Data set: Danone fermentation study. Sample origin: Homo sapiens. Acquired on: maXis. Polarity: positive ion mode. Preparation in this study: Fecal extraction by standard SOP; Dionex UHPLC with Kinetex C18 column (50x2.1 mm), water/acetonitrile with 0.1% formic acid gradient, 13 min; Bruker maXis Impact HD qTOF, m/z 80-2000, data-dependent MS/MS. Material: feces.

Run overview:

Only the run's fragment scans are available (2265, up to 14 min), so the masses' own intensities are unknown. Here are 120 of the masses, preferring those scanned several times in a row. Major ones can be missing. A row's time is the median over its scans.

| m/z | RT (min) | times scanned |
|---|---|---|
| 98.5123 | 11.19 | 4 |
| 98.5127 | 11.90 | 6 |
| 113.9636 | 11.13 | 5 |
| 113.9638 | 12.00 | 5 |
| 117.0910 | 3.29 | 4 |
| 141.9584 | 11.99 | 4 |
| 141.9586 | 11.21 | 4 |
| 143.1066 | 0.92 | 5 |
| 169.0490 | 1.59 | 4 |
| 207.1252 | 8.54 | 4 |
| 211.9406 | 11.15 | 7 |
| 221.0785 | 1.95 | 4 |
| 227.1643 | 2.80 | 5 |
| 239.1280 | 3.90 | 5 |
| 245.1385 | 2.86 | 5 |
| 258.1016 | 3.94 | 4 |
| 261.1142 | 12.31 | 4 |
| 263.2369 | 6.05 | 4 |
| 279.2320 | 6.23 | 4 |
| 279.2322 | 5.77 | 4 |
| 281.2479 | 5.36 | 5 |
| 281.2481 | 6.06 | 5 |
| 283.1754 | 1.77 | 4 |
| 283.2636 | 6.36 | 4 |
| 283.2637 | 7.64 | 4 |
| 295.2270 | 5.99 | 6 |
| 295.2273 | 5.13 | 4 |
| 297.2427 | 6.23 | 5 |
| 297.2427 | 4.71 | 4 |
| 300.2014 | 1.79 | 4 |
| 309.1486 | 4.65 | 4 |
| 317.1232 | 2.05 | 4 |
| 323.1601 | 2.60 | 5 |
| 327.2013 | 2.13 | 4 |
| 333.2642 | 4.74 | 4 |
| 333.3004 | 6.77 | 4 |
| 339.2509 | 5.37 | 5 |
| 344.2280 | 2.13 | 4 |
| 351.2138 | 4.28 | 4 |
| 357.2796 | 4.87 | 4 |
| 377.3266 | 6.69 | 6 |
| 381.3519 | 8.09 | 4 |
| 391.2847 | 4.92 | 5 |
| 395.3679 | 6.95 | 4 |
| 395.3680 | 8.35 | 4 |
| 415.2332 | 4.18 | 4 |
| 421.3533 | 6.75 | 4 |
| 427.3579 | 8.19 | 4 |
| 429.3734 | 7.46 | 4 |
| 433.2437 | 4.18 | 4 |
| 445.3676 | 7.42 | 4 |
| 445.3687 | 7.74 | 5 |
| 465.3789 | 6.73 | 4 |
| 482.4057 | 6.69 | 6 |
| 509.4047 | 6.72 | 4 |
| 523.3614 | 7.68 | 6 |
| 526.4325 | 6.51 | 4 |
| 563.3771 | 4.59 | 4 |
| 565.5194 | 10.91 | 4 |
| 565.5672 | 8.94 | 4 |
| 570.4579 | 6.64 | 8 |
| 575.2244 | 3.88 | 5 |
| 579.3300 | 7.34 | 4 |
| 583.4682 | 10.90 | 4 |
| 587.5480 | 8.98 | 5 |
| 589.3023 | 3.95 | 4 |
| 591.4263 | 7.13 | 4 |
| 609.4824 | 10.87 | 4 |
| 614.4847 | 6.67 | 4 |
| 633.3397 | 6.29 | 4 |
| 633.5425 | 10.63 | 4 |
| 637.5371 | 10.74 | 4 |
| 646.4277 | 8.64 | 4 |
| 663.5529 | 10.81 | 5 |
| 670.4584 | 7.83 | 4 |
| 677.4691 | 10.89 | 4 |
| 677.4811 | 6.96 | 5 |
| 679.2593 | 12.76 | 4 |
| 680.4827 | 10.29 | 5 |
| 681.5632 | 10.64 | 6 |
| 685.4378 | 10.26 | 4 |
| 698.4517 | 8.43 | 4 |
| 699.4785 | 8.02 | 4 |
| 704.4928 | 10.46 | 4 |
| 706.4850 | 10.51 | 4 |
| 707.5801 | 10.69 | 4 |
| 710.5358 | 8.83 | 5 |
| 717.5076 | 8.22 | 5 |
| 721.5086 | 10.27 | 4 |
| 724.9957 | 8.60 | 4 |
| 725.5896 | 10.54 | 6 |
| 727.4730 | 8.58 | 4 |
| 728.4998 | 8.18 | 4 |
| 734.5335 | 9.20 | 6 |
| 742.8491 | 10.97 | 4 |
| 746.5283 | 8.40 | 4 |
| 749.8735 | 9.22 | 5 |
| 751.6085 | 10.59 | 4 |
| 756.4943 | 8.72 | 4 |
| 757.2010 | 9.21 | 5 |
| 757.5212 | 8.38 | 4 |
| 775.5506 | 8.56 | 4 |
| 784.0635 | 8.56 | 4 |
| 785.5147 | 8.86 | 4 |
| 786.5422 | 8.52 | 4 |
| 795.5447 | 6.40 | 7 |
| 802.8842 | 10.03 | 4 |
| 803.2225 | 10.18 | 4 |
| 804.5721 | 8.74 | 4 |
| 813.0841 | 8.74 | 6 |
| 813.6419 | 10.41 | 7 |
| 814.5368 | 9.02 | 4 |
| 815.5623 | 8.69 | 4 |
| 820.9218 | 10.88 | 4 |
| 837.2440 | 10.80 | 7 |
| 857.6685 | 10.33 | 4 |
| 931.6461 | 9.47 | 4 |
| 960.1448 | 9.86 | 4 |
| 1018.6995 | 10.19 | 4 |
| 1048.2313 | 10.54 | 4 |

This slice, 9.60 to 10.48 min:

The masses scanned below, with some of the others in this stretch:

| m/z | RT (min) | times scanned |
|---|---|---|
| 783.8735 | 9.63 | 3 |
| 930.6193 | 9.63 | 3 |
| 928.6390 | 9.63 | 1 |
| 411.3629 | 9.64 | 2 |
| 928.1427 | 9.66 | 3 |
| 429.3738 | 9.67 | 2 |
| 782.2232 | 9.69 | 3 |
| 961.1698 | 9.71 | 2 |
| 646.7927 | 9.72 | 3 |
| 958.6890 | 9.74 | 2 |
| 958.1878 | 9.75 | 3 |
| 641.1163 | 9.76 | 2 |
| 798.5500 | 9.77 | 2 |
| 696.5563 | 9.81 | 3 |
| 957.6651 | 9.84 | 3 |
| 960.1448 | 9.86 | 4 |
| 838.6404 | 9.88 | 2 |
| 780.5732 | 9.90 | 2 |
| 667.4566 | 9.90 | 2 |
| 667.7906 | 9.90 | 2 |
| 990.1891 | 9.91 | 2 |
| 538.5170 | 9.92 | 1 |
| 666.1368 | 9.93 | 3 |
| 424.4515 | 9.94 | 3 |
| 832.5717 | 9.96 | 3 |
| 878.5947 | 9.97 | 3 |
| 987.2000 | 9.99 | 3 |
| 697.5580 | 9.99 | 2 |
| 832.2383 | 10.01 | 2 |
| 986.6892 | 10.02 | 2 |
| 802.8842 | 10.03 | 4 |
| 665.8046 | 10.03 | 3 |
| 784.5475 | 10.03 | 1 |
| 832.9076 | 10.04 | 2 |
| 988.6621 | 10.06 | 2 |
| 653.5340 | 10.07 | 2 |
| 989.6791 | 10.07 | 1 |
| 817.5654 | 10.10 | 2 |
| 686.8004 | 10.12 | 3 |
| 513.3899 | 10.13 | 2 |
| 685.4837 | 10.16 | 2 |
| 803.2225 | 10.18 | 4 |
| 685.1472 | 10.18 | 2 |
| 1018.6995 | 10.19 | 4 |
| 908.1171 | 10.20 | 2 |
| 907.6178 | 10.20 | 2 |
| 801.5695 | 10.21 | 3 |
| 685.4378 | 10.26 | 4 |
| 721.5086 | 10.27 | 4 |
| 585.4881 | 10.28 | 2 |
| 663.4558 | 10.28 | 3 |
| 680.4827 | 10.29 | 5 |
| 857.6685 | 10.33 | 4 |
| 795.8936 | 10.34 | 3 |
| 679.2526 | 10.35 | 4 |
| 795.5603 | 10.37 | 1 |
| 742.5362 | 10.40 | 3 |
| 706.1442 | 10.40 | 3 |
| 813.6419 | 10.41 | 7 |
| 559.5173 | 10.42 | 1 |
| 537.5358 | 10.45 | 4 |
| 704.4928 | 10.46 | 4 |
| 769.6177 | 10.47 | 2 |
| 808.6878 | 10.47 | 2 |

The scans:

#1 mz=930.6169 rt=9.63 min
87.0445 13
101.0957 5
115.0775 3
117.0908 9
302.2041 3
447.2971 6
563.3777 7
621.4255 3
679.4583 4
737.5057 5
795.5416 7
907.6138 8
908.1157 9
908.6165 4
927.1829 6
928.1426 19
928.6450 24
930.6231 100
By mass alone: 117.0908 C6H13O2+, 87.0445 C4H7O2+.

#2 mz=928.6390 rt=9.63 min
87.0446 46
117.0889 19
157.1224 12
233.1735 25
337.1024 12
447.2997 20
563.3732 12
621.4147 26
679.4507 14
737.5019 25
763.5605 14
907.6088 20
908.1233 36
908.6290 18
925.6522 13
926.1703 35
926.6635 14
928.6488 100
By mass alone: 157.1224 C9H17O2+, 87.0446 C4H7O2+.

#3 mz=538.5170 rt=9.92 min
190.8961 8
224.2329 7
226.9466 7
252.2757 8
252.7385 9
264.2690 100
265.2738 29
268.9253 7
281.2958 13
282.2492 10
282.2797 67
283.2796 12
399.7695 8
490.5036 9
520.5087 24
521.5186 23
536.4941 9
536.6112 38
ceramide; Cer 18:1;O2/16:0; C34H67NO3; [M+H]+.
Fragment ions:
  520.5087 C34H66NO2+ (H2O lost)
  282.2797 C18H36NO+
  264.2690 C18H34N+

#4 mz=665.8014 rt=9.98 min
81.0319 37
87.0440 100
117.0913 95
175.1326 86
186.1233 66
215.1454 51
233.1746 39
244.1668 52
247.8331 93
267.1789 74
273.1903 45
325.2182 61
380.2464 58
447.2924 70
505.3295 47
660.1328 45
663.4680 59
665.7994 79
Reads as inorganic or metal-containing ion. This scan alone may not settle the call.

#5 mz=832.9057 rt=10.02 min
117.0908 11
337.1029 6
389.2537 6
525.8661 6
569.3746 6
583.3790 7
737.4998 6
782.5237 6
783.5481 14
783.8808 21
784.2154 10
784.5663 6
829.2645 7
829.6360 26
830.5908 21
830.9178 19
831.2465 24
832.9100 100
By mass alone: 117.0908 C6H13O2+.

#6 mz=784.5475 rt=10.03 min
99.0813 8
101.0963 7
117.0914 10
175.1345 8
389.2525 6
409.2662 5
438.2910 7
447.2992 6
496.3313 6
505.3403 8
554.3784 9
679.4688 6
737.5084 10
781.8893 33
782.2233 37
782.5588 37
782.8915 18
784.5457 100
By mass alone: 117.0914 C6H13O2+, 101.0963 C6H13O+.

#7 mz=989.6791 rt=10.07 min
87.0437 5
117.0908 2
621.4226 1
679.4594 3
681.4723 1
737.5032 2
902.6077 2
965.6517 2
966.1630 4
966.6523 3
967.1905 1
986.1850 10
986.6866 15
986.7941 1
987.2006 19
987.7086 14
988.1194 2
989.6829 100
By mass alone: 117.0908 C6H13O2+, 87.0437 C4H7O2+.

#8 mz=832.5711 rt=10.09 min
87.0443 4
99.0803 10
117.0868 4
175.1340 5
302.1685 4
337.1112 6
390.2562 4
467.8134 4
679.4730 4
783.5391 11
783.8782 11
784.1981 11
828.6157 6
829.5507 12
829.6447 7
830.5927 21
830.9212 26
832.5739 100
By mass alone: 99.0803 C6H11O+, 87.0443 C4H7O2+.

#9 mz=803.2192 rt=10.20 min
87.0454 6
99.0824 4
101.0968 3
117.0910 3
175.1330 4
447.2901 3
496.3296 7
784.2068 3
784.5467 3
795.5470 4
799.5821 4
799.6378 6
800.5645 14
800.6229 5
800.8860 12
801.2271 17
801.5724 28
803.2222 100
By mass alone: 117.0910 C6H13O2+, 101.0968 C6H13O+.

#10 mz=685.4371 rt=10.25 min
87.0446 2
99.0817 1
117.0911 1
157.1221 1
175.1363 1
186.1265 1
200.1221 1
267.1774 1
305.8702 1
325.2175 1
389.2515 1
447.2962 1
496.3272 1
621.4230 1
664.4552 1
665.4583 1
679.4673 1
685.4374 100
Tentative composition C42H63NaO4P+. This ion alone may not settle the call.

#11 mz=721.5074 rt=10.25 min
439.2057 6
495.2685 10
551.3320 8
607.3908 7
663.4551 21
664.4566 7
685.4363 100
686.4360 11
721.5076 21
Tentative composition C44H70N2O4P+. This ion alone may not settle the call. Much of the strong signal is not assigned to this ion.

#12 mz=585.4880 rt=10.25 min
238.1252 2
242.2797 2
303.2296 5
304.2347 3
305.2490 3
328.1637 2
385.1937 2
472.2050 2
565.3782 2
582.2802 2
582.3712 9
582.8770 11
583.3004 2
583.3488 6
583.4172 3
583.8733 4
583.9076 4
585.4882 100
Tentative composition C38H65O4+.

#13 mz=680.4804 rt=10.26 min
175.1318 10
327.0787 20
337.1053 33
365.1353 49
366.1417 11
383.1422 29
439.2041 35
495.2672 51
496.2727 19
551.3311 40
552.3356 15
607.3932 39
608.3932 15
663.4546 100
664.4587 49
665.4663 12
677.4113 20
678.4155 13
Likely Tris(2,4-di-tert-butylphenyl)phosphate, CC(C)(C)c1ccc(OP(=O)(Oc2ccc(C(C)(C)C)cc2C(C)(C)C)Oc2ccc(C(C)(C)C)cc2C(C)(C)C)c(C(C)(C)C)c1 (C42H63O4P, [M+NH4]+). Likely class: Organic phosphoric acids and derivatives.
Fragment ions:
  663.4546 C42H64O4P+ (NH3 lost)
  607.3932 C38H56O4P+ (C4H11N lost)
  551.3311 C34H48O4P+
  495.2672 C30H40O4P+
  439.2041 C26H32O4P+
  383.1422 C22H24O4P+
  327.0787 C18H16O4P+
Candidates for C42H63O4P [M+NH4]+, with the chance of each:
  Tris(2,4-di-tert-butylphenyl)phosphate, CC(C)(C)c1ccc(OP(=O)(Oc2ccc(C(C)(C)C)cc2C(C)(C)C)Oc2ccc(C(C)(C)C)cc2C(C)(C)C)c(C(C)(C)C)c1: 0.79
  something else: 0.21

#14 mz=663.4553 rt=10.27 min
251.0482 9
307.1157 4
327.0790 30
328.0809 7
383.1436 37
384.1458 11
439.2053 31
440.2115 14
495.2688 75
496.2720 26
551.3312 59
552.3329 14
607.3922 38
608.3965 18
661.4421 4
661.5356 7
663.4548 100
Comes out with scan 13, and the two masses fit one molecule, C42H63O4P, as [M+NH4]+ there and [M+H]+ here. So this ion is probably C42H64O4P+.

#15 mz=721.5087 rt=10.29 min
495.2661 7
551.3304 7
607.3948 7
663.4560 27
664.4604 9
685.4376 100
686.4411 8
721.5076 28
Tentative composition C44H70N2O4P+. This ion alone may not settle the call. Much of the strong signal is not assigned to this ion.

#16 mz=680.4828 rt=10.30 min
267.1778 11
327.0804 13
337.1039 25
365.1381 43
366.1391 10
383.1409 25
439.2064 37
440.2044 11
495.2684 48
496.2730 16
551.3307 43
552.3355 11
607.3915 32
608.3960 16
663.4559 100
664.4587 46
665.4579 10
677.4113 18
Likely Tris(2,4-di-tert-butylphenyl)phosphate, CC(C)(C)c1ccc(OP(=O)(Oc2ccc(C(C)(C)C)cc2C(C)(C)C)Oc2ccc(C(C)(C)C)cc2C(C)(C)C)c(C(C)(C)C)c1 (C42H63O4P, [M+NH4]+).

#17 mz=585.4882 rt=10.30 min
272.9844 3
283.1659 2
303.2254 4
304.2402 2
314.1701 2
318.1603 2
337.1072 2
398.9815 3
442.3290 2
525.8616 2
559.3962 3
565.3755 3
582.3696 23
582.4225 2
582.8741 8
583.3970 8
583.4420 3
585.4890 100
Tentative composition C38H65O4+. This scan alone may not settle the call.

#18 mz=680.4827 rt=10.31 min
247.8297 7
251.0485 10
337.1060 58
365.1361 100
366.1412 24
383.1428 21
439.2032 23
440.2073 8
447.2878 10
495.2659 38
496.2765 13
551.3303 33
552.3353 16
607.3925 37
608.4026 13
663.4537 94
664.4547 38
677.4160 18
Tentative composition C42H67NO4P+.

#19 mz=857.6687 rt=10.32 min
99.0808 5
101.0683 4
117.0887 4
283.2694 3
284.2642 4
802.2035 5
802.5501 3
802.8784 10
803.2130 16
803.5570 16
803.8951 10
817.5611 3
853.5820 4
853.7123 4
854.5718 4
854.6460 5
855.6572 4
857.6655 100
By mass alone: 99.0808 C6H11O+.

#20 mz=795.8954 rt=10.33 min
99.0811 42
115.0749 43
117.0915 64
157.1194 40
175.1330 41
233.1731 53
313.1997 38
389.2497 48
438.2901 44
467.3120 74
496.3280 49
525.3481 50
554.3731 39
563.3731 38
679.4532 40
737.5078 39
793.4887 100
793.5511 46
By mass alone: 117.0915 C6H13O2+, 99.0811 C6H11O+.

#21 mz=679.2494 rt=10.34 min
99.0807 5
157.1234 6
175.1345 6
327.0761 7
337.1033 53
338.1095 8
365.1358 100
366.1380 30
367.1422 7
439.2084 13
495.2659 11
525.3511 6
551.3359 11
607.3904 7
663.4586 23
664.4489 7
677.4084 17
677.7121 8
Ranked ion formulas (unconfirmed): C35H39N2O12+ 0.13. By mass alone: 99.0807 C6H11O+.

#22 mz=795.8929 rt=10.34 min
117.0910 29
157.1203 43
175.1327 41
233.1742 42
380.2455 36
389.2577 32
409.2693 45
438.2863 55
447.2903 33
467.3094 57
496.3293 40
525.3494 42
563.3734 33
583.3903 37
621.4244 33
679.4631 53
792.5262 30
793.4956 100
By mass alone: 117.0910 C6H13O2+.

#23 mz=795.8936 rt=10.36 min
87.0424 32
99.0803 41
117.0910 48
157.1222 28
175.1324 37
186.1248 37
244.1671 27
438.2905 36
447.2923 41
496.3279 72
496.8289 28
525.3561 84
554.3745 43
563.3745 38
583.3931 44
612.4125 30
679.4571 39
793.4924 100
By mass alone: 157.1222 C9H17O2+, 117.0910 C6H13O2+, 99.0803 C6H11O+.

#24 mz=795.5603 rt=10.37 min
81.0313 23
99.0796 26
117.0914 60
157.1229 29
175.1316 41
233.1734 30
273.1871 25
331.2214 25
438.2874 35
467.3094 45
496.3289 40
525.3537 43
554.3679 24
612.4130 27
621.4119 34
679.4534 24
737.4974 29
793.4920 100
By mass alone: 157.1229 C9H17O2+, 117.0914 C6H13O2+.

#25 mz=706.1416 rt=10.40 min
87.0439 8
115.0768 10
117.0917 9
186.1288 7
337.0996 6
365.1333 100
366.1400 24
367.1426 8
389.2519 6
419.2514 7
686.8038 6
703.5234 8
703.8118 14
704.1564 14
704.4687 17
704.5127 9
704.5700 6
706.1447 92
By mass alone: 117.0917 C6H13O2+, 87.0439 C4H7O2+.

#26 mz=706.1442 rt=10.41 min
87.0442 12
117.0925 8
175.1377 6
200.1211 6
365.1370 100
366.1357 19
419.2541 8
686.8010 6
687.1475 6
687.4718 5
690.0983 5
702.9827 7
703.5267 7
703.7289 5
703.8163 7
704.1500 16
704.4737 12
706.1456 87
By mass alone: 87.0442 C4H7O2+.

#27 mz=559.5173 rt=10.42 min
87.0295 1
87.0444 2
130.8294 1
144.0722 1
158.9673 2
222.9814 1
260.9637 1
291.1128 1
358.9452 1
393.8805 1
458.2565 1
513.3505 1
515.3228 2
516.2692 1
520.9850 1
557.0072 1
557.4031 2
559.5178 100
Tentative composition C34H68N2NaO2+. This ion alone may not settle the call.

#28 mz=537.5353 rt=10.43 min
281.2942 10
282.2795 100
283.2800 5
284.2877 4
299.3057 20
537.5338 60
Tentatively N-[2-(hexadecanoylamino)ethyl]hexadecanamide, CCCCCCCCCCCCCCCC(=O)NCCNC(=O)CCCCCCCCCCCCCCC or a related isomer (C34H68N2O2, [M+H]+). This scan alone may not settle the call.
Fragment ions:
  537.5338 C34H69N2O2+ precursor
  299.3057 C18H39N2O+
  282.2795 C18H36NO+
  281.2942 C18H37N2+

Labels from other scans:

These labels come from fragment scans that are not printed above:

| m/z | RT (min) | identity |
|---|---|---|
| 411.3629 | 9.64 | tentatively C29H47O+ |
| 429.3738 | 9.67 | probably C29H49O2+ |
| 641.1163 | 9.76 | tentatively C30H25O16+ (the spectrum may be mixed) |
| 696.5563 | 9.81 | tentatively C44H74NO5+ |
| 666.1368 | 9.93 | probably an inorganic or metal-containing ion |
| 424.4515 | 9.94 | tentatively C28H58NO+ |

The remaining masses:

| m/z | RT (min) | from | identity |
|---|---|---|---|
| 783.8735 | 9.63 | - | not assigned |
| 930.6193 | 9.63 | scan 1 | not assigned |
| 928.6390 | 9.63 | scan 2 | not assigned |
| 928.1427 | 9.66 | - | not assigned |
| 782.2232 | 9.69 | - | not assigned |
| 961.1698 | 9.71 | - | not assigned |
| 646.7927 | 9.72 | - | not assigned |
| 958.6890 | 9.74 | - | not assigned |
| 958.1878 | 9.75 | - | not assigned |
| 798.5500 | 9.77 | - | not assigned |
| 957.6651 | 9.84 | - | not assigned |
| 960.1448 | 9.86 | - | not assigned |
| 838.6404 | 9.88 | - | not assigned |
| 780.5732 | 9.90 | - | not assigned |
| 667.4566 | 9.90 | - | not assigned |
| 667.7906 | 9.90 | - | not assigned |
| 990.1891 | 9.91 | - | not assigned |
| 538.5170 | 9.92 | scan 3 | Cer 18:1;O2/16:0, C34H67NO3 [M+H]+ |
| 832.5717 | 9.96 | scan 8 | not assigned |
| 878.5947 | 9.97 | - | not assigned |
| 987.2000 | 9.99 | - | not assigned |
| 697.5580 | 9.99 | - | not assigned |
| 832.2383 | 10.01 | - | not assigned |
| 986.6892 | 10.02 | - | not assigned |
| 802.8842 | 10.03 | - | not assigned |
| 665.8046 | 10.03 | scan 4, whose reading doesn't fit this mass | not assigned |
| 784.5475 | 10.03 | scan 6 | not assigned |
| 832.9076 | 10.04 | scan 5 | not assigned |
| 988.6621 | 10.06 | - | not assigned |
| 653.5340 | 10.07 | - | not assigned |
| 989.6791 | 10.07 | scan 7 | not assigned |
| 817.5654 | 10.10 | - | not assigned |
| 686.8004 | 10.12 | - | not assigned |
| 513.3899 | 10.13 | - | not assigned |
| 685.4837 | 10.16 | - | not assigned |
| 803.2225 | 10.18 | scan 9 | not assigned |
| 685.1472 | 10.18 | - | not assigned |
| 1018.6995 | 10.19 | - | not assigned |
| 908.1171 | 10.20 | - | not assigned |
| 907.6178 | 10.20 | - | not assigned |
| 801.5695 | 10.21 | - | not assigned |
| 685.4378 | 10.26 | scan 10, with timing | probably [M+Na]+ of the molecule that gives 680.4827 (likely Tris(2,4-di-tert-butylphenyl)phosphate), usually a lab contaminant |
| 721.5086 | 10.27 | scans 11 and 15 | tentatively C44H70N2O4P+ (the spectrum may be mixed) |
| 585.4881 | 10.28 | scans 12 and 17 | tentatively C38H65O4+ |
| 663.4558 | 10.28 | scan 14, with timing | probably [M+H]+ of the molecule that gives 680.4827 (likely Tris(2,4-di-tert-butylphenyl)phosphate), usually a lab contaminant |
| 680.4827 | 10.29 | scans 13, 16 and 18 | likely Tris(2,4-di-tert-butylphenyl)phosphate, C42H63O4P [M+NH4]+, usually a lab contaminant |
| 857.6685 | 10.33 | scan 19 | not assigned |
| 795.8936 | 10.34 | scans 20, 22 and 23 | not assigned |
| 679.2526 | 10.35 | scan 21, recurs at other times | not assigned (perhaps background, or a peak's tail) |
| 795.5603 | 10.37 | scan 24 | not assigned |
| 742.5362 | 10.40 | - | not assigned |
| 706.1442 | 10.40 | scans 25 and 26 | not assigned |
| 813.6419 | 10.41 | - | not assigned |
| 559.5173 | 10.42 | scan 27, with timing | probably [M+Na]+ of the molecule that gives 537.5358 (tentatively N-[2-(hexadecanoylamino)ethyl]hexadecanamide or an isomer), usually a lab contaminant |
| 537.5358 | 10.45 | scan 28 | tentatively N-[2-(hexadecanoylamino)ethyl]hexadecanamide or an isomer, C34H68N2O2 [M+H]+, usually a lab contaminant |
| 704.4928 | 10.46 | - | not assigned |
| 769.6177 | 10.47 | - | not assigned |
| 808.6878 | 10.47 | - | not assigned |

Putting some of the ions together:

- At 10.29 min, 3 masses probably come from one molecule, likely Tris(2,4-di-tert-butylphenyl)phosphate (C42H63O4P), usually a lab contaminant: 680.4827 [M+NH4]+, 663.4558 [M+H]+ and 685.4378 [M+Na]+.
- At 10.45 min, 2 masses probably come from one molecule, tentatively N-[2-(hexadecanoylamino)ethyl]hexadecanamide or an isomer (C34H68N2O2), usually a lab contaminant: 537.5358 [M+H]+ and 559.5173 [M+Na]+.